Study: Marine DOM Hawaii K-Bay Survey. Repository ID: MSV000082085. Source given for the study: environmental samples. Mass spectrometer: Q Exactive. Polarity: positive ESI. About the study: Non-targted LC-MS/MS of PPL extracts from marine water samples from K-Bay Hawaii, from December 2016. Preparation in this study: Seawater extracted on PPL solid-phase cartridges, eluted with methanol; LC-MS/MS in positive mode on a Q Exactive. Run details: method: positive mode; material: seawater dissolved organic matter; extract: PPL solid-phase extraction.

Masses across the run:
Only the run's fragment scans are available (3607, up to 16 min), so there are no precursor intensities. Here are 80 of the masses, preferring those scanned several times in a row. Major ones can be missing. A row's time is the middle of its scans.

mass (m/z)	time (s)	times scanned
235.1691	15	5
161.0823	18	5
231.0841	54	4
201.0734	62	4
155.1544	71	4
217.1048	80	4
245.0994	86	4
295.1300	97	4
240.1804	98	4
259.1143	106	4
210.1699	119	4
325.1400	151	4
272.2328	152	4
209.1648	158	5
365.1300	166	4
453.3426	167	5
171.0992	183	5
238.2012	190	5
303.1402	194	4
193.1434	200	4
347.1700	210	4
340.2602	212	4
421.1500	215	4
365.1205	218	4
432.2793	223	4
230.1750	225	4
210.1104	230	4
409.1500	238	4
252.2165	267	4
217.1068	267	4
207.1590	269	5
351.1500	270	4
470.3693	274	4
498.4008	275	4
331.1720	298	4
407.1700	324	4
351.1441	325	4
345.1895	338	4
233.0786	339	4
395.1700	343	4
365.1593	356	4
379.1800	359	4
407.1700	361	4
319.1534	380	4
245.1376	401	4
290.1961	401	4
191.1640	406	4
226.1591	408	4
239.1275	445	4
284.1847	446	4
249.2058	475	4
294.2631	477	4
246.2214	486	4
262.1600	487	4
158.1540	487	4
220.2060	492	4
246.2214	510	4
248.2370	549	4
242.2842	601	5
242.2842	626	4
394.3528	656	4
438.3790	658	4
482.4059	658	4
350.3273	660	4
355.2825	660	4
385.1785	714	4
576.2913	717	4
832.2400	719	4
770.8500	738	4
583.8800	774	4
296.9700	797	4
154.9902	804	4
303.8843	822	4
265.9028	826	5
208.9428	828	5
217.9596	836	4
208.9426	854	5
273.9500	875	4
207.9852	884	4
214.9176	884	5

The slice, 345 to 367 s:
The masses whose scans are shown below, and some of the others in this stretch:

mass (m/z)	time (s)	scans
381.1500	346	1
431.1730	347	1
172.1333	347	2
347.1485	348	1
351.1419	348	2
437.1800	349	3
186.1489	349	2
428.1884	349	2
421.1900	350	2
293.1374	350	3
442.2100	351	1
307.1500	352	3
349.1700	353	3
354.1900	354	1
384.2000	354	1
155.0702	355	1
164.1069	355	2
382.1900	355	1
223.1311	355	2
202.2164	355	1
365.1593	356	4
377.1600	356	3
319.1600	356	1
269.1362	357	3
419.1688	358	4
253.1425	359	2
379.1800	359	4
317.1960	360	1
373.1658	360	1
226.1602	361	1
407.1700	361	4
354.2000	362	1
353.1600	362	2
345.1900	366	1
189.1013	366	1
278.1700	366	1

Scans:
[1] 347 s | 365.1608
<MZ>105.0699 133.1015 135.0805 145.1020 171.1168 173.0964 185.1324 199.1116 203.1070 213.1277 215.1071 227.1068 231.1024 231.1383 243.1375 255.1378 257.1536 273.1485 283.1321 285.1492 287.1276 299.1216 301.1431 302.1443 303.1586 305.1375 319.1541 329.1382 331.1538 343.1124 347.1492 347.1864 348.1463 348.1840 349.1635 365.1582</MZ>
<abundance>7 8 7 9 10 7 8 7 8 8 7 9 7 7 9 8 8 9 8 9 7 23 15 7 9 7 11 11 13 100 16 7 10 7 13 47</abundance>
Likely formula C19H24O7 ([M+H]+, ion C19H25O7+).

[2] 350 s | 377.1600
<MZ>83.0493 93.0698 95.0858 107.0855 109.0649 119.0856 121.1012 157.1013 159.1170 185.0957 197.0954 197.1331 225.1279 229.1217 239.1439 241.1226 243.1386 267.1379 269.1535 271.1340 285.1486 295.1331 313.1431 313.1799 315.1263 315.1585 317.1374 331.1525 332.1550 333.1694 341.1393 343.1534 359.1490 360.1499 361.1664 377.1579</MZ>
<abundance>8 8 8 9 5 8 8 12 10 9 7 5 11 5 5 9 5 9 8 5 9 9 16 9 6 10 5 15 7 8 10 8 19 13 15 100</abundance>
Best ion formula, uncertain: C20H25O7+. (p = 0.67).
Assigned peaks: 83.0493 C5H7O+ | 93.0698 C7H9+ | 95.0858 C7H11+ | 107.0855 C8H11+ | 109.0649 C7H9O+ | 119.0856 C9H11+ | 121.1012 C9H13+ | 157.1013 C12H13+ | 159.1170 C12H15+ | 185.0957 C13H13O+ | 197.0954 C14H13O+ | 197.1331 C15H17+ | 225.1279 C16H17O+ | 229.1217 C15H17O2+ | 239.1439 C17H19O+ | 241.1226 C16H17O2+ | 243.1386 C16H19O2+ | 267.1379 C18H19O2+ | 269.1535 C18H21O2+ | 271.1340 C17H19O3+ | 285.1486 C18H21O3+ (loss of C2H4O4) | 295.1331 C19H19O3+ | 313.1431 C19H21O4+ (loss of CH2O2 + H2O) | 315.1585 C19H23O4+ (loss of CH2O3) | 317.1374 C18H21O5+ (loss of C2H4O2) | 331.1525 C19H23O5+ (loss of CH2O2) | 333.1694 C19H25O5+ (loss of CO2) | 341.1393 C20H21O5+ (loss of 2 H2O) | 359.1490 C20H23O6+ (loss of H2O) | 377.1579 precursor

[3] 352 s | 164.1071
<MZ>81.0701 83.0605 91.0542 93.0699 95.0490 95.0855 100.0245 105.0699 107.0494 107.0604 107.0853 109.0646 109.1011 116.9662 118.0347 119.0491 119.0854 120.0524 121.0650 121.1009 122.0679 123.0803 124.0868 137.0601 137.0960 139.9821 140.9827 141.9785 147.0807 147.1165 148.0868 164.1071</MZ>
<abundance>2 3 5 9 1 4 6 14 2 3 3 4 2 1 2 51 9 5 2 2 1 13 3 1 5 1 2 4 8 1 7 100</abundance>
Composition C10H14NO+; not identified further. (p = 1.00).
Assigned peaks: 91.0542 C7H7+ (loss of C3H7NO) | 93.0699 C7H9+ (loss of C3H5NO) | 95.0855 C7H11+ (loss of C3H3NO) | 105.0699 C8H9+ (loss of C2H5NO) | 107.0853 C8H11+ (loss of C2H3NO) | 109.0646 C7H9O+ (loss of C3H5N) | 109.1011 C8H13+ (loss of C2HNO) | 119.0491 C8H7O+ (loss of C2H7N) | 119.0854 C9H11+ (loss of CH3NO) | 121.0650 C8H9O+ (loss of C2H5N) | 121.1009 C9H13+ (loss of HNCO) | 123.0803 C8H11O+ (loss of C2H3N) | 137.0960 C9H13O+ (loss of HCN) | 147.0807 C10H11O+ (loss of NH3) | 164.1071 precursor

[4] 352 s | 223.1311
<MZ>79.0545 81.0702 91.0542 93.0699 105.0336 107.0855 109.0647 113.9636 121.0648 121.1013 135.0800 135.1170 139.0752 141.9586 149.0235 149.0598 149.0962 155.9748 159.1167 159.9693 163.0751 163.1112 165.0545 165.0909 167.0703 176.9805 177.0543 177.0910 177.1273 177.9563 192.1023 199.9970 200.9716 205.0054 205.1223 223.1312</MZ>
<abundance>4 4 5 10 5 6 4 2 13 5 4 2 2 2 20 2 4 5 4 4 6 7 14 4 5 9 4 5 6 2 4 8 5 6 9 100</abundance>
Likely formula C13H18O3 ([M+H]+, ion C13H19O3+). (p = 0.83).
Assigned peaks: 79.0545 C6H7+ | 81.0702 C6H9+ | 91.0542 C7H7+ | 93.0699 C7H9+ | 105.0336 C7H5O+ | 107.0855 C8H11+ | 109.0647 C7H9O+ | 121.0648 C8H9O+ | 121.1013 C9H13+ | 135.0800 C9H11O+ (loss of C4H8O2) | 135.1170 C10H15+ (loss of C3H4O3) | 139.0752 C8H11O2+ (loss of C5H8O) | 149.0598 C9H9O2+ (loss of C4H10O) | 149.0962 C10H13O+ (loss of C3H6O2) | 159.1167 C12H15+ (loss of CH2O2 + H2O) | 163.0751 C10H11O2+ (loss of C3H8O) | 163.1112 C11H15O+ (loss of C2H4O2) | 165.0545 C9H9O3+ (loss of C4H10) | 165.0909 C10H13O2+ (loss of C3H6O) | 167.0703 C9H11O3+ (loss of C4H8) | 177.0910 C11H13O2+ (loss of C2H6O) | 177.1273 C12H17O+ (loss of CH2O2) | 205.1223 C13H17O2+ (loss of H2O) | 223.1312 precursor

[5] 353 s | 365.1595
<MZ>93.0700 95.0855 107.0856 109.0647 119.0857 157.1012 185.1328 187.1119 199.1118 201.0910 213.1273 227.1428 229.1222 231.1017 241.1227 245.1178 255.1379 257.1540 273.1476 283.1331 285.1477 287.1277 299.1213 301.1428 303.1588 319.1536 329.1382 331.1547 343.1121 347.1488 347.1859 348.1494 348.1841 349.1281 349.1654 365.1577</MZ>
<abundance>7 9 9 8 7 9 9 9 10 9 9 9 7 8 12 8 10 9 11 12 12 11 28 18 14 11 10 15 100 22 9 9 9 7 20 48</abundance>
Likely formula C19H24O7 ([M+H]+, ion C19H25O7+).

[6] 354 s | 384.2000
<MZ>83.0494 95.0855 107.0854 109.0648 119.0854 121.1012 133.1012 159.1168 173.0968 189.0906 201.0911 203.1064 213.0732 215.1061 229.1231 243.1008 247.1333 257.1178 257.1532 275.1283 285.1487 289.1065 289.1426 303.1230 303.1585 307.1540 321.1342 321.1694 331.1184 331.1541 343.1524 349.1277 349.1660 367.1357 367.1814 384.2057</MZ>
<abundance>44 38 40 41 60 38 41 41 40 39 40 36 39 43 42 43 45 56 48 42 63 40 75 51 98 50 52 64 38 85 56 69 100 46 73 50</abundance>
Likely formula C19H26O7 ([M+NH4]+, ion C19H30NO7+). (p = 0.94).
Assigned peaks: 83.0494 C5H7O+ | 95.0855 C7H11+ | 107.0854 C8H11+ | 109.0648 C7H9O+ | 119.0854 C9H11+ | 121.1012 C9H13+ | 133.1012 C10H13+ | 159.1168 C12H15+ | 173.0968 C12H13O+ | 189.0906 C12H13O2+ | 201.0911 C13H13O2+ | 203.1064 C13H15O2+ | 247.1333 C15H19O3+ | 257.1178 C16H17O3+ | 257.1532 C17H21O2+ | 275.1283 C16H19O4+ | 285.1487 C18H21O3+ | 289.1065 C16H17O5+ | 289.1426 C17H21O4+ | 303.1230 C17H19O5+ | 303.1585 C18H23O4+ | 307.1540 C17H23O5+ (loss of C2H7NO2) | 321.1342 C17H21O6+ | 321.1694 C18H25O5+ (loss of CH5NO2) | 331.1541 C19H23O5+ (loss of 2 H2O + NH3) | 349.1660 C19H25O6+ (loss of H2O + NH3) | 384.2057 precursor

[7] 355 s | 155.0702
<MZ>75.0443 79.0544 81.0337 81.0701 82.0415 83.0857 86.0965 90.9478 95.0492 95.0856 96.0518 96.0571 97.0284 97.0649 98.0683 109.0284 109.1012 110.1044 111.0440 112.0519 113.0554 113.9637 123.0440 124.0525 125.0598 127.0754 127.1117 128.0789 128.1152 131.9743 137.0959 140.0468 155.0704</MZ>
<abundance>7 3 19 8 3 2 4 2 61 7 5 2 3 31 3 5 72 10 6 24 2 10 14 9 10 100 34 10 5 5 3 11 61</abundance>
Composition C8H11O3+; not identified further. (p = 1.00).
Assigned peaks: 75.0443 C3H7O2+ (loss of C5H4O) | 81.0337 C5H5O+ (loss of C3H6O2) | 81.0701 C6H9+ (loss of C2H2O3) | 95.0492 C6H7O+ (loss of C2H4O2) | 97.0649 C6H9O+ (loss of C2H2O2) | 109.0284 C6H5O2+ (loss of C2H6O) | 111.0440 C6H7O2+ (loss of C2H4O) | 123.0440 C7H7O2+ (loss of CH4O) | 125.0598 C7H9O2+ (loss of CH2O) | 127.0754 C7H11O2+ (loss of CO) | 140.0468 C7H8O3+• | 155.0704 precursor

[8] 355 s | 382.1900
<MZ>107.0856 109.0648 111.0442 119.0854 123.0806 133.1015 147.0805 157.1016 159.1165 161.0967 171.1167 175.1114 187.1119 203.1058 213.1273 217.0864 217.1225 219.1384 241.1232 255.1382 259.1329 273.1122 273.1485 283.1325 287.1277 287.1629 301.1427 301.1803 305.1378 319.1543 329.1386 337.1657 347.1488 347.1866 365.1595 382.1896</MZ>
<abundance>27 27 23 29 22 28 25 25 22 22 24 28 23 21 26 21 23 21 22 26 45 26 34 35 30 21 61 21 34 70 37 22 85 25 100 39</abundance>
Reads as calcium adduct ion (CaC18H32NO5+). (p = 0.68)

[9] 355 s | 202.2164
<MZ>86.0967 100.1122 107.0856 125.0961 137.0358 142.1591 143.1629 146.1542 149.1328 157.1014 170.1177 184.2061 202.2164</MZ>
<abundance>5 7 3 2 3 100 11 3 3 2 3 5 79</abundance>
Likely formula C12H27NO ([M+H]+, ion C12H28NO+). (p = 0.93).
Structure candidates for C12H27NO [M+H]+, most likely first: 4-(dibutylamino)butan-2-ol, CCCCN(CCCC)CCC(C)O (in silico), p=0.11 | something else, p=0.89
Assigned peaks: 86.0967 C5H12N+ | 100.1122 C6H14N+ | 142.1591 C9H20N+ (loss of C3H8O) | 184.2061 C12H26N+ (loss of H2O) | 202.2164 precursor

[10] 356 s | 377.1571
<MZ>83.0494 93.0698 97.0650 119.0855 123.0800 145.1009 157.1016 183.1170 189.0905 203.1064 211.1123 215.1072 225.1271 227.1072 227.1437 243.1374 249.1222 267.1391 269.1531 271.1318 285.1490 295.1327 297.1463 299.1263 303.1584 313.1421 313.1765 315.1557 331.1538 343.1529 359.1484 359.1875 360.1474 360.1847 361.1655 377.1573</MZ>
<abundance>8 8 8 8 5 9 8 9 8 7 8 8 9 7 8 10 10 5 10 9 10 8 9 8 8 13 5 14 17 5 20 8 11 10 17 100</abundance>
Likely metal adduct ion. (p = 0.53)

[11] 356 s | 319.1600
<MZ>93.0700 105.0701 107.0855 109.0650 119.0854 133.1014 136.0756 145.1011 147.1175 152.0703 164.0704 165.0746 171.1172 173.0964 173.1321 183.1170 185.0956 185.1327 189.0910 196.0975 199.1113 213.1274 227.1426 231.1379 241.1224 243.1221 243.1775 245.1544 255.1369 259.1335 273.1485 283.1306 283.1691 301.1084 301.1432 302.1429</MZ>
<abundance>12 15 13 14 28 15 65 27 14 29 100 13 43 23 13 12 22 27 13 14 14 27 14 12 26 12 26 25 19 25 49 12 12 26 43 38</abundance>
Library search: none. No confident formula. Fragments with one fitting formula: 147.1175 C11H15+, 119.0854 C9H11+, 107.0855 C8H11+, 105.0701 C8H9+, 93.0700 C7H9+.

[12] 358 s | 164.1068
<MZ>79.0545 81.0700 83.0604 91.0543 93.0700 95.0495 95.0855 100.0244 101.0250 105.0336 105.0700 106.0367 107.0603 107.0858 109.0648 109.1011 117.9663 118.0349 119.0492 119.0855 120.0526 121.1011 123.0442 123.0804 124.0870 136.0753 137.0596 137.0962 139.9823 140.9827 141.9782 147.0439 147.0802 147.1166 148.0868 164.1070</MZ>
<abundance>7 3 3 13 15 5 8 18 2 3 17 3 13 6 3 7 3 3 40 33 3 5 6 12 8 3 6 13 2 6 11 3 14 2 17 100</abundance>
Composition C10H14NO+; not identified further. (p = 1.00).
Assigned peaks: 79.0545 C6H7+ (loss of C4H7NO) | 81.0700 C6H9+ (loss of C4H5NO) | 91.0543 C7H7+ (loss of C3H7NO) | 93.0700 C7H9+ (loss of C3H5NO) | 95.0495 C6H7O+ (loss of C4H7N) | 95.0855 C7H11+ (loss of C3H3NO) | 105.0336 C7H5O+ (loss of C3H9N) | 105.0700 C8H9+ (loss of C2H5NO) | 107.0858 C8H11+ (loss of C2H3NO) | 109.1011 C8H13+ (loss of C2HNO) | 119.0492 C8H7O+ (loss of C2H7N) | 119.0855 C9H11+ (loss of CH3NO) | 121.1011 C9H13+ (loss of HNCO) | 123.0804 C8H11O+ (loss of C2H3N) | 136.0753 C8H10NO+ (loss of C2H4) | 137.0962 C9H13O+ (loss of HCN) | 147.0802 C10H11O+ (loss of NH3) | 164.1070 precursor

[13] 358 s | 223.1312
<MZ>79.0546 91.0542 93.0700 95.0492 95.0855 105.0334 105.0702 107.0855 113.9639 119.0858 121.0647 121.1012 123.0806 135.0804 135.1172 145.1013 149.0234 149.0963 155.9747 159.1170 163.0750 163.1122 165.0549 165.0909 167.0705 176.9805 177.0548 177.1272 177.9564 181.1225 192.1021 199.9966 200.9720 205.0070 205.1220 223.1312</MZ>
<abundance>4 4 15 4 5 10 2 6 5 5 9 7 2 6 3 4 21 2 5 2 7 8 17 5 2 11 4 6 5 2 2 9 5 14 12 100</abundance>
Likely formula C13H18O3 ([M+H]+, ion C13H19O3+). (p = 0.74).
Assigned peaks: 79.0546 C6H7+ | 91.0542 C7H7+ | 93.0700 C7H9+ | 95.0492 C6H7O+ | 95.0855 C7H11+ | 105.0334 C7H5O+ | 105.0702 C8H9+ | 107.0855 C8H11+ | 119.0858 C9H11+ | 121.0647 C8H9O+ | 121.1012 C9H13+ | 123.0806 C8H11O+ | 135.0804 C9H11O+ (loss of C4H8O2) | 135.1172 C10H15+ (loss of C3H4O3) | 145.1013 C11H13+ (loss of C2H6O3) | 149.0963 C10H13O+ (loss of C3H6O2) | 159.1170 C12H15+ (loss of CH2O2 + H2O) | 163.0750 C10H11O2+ (loss of C3H8O) | 163.1122 C11H15O+ (loss of C2H4O2) | 165.0549 C9H9O3+ (loss of C4H10) | 165.0909 C10H13O2+ (loss of C3H6O) | 167.0705 C9H11O3+ (loss of C4H8) | 177.1272 C12H17O+ (loss of CH2O2) | 181.1225 C11H17O2+ (loss of C2H2O) | 205.1220 C13H17O2+ (loss of H2O) | 223.1312 precursor

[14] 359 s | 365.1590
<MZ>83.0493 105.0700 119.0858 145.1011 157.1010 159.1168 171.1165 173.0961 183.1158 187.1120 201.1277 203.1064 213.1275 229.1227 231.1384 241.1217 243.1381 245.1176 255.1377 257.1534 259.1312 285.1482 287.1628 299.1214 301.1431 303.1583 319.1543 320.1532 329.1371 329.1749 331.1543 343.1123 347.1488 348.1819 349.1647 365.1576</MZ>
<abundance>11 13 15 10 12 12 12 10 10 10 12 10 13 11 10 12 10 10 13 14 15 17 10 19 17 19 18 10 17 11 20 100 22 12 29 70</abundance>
Best ion formula, uncertain: C19H25O7+. (p = 0.72).
Assigned peaks: 83.0493 C5H7O+ | 105.0700 C8H9+ | 119.0858 C9H11+ | 145.1011 C11H13+ | 157.1010 C12H13+ | 159.1168 C12H15+ | 171.1165 C13H15+ | 173.0961 C12H13O+ | 183.1158 C14H15+ | 187.1120 C13H15O+ | 201.1277 C14H17O+ | 203.1064 C13H15O2+ | 213.1275 C15H17O+ | 229.1227 C15H17O2+ | 231.1384 C15H19O2+ | 241.1217 C16H17O2+ | 243.1381 C16H19O2+ | 245.1176 C15H17O3+ | 255.1377 C17H19O2+ | 257.1534 C17H21O2+ | 285.1482 C18H21O3+ (loss of CH4O4) | 287.1628 C18H23O3+ (loss of CH2O4) | 301.1431 C18H21O4+ (loss of CH2O2 + H2O) | 303.1583 C18H23O4+ (loss of CH2O3) | 319.1543 C18H23O5+ (loss of CH2O2) | 329.1371 C19H21O5+ (loss of 2 H2O) | 347.1488 C19H23O6+ (loss of H2O) | 365.1576 precursor

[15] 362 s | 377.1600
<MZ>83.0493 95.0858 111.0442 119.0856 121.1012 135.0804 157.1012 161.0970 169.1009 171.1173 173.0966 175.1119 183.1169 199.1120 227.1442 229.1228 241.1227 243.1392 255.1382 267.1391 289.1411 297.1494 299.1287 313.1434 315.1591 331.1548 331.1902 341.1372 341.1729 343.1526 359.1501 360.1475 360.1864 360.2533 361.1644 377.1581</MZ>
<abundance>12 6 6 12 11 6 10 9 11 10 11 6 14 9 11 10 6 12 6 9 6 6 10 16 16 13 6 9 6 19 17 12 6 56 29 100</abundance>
Likely formula C20H24O7 ([M+H]+, ion C20H25O7+). (p = 0.84).
Structure candidates for C20H24O7 [M+H]+, most likely first: Ailanthone, C=C1C(O)C2(O)OCC34C(CC5C(C)=CC(=O)C(O)C5(C)C23)OC(=O)CC14, p=0.28 | Shinjudilactone, CC1=CC(=O)C(O)C2(C)C1CC1OC(=O)CC3C(C)C4(O)C(=O)OCC13C42, p=0.06 | something else, p=0.66
Assigned peaks: 83.0493 C5H7O+ | 95.0858 C7H11+ | 111.0442 C6H7O2+ | 119.0856 C9H11+ | 121.1012 C9H13+ | 135.0804 C9H11O+ | 157.1012 C12H13+ | 161.0970 C11H13O+ | 169.1009 C13H13+ | 171.1173 C13H15+ | 173.0966 C12H13O+ | 175.1119 C12H15O+ | 183.1169 C14H15+ | 199.1120 C14H15O+ | 227.1442 C16H19O+ | 229.1228 C15H17O2+ | 241.1227 C16H17O2+ | 243.1392 C16H19O2+ | 255.1382 C17H19O2+ | 267.1391 C18H19O2+ | 297.1494 C19H21O3+ (loss of CH4O4) | 299.1287 C18H19O4+ (loss of C2H6O3) | 313.1434 C19H21O4+ (loss of CH2O2 + H2O) | 315.1591 C19H23O4+ (loss of CH2O3) | 331.1548 C19H23O5+ (loss of CH2O2) | 341.1372 C20H21O5+ (loss of 2 H2O) | 359.1501 C20H23O6+ (loss of H2O) | 377.1581 precursor

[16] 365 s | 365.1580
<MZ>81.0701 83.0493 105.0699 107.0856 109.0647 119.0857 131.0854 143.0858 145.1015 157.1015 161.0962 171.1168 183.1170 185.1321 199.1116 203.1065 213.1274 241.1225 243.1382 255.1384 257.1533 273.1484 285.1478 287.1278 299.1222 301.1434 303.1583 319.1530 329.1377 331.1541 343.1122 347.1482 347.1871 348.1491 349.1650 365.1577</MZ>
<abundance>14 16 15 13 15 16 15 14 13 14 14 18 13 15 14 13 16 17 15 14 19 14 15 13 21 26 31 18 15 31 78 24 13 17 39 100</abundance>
Likely formula C19H24O7 ([M+H]+, ion C19H25O7+). (p = 0.72).
Assigned peaks: 81.0701 C6H9+ | 83.0493 C5H7O+ | 105.0699 C8H9+ | 107.0856 C8H11+ | 109.0647 C7H9O+ | 119.0857 C9H11+ | 131.0854 C10H11+ | 143.0858 C11H11+ | 145.1015 C11H13+ | 157.1015 C12H13+ | 161.0962 C11H13O+ | 171.1168 C13H15+ | 183.1170 C14H15+ | 185.1321 C14H17+ | 199.1116 C14H15O+ | 203.1065 C13H15O2+ | 213.1274 C15H17O+ | 241.1225 C16H17O2+ | 243.1382 C16H19O2+ | 255.1384 C17H19O2+ | 257.1533 C17H21O2+ | 273.1484 C17H21O3+ (loss of C2H4O4) | 285.1478 C18H21O3+ (loss of CH4O4) | 287.1278 C17H19O4+ (loss of C2H6O3) | 301.1434 C18H21O4+ (loss of CH2O2 + H2O) | 303.1583 C18H23O4+ (loss of CH2O3) | 319.1530 C18H23O5+ (loss of CH2O2) | 329.1377 C19H21O5+ (loss of 2 H2O) | 347.1482 C19H23O6+ (loss of H2O) | 365.1577 precursor

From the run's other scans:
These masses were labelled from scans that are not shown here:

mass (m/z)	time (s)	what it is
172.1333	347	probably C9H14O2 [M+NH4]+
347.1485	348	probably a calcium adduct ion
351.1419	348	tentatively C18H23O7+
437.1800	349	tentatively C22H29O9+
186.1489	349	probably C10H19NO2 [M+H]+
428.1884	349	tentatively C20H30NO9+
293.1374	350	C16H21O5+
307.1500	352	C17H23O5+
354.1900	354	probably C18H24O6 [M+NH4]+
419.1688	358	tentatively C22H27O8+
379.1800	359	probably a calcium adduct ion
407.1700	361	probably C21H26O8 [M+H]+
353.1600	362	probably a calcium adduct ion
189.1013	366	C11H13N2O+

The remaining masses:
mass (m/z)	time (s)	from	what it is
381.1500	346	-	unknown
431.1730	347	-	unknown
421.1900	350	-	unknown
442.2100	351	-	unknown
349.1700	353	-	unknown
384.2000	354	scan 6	probably C19H26O7 [M+NH4]+
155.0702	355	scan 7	C8H11O3+
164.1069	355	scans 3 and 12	C10H14NO+
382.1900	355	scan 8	probably a calcium adduct ion
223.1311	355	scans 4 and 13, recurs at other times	probably C13H18O3 [M+H]+ (perhaps background, or a peak's tail)
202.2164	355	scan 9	probably C12H27NO [M+H]+
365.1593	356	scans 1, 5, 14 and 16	probably C19H24O7 [M+H]+
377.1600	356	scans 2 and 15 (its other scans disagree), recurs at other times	probably C20H24O7 [M+H]+ (perhaps background, or a peak's tail)
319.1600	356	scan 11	unknown
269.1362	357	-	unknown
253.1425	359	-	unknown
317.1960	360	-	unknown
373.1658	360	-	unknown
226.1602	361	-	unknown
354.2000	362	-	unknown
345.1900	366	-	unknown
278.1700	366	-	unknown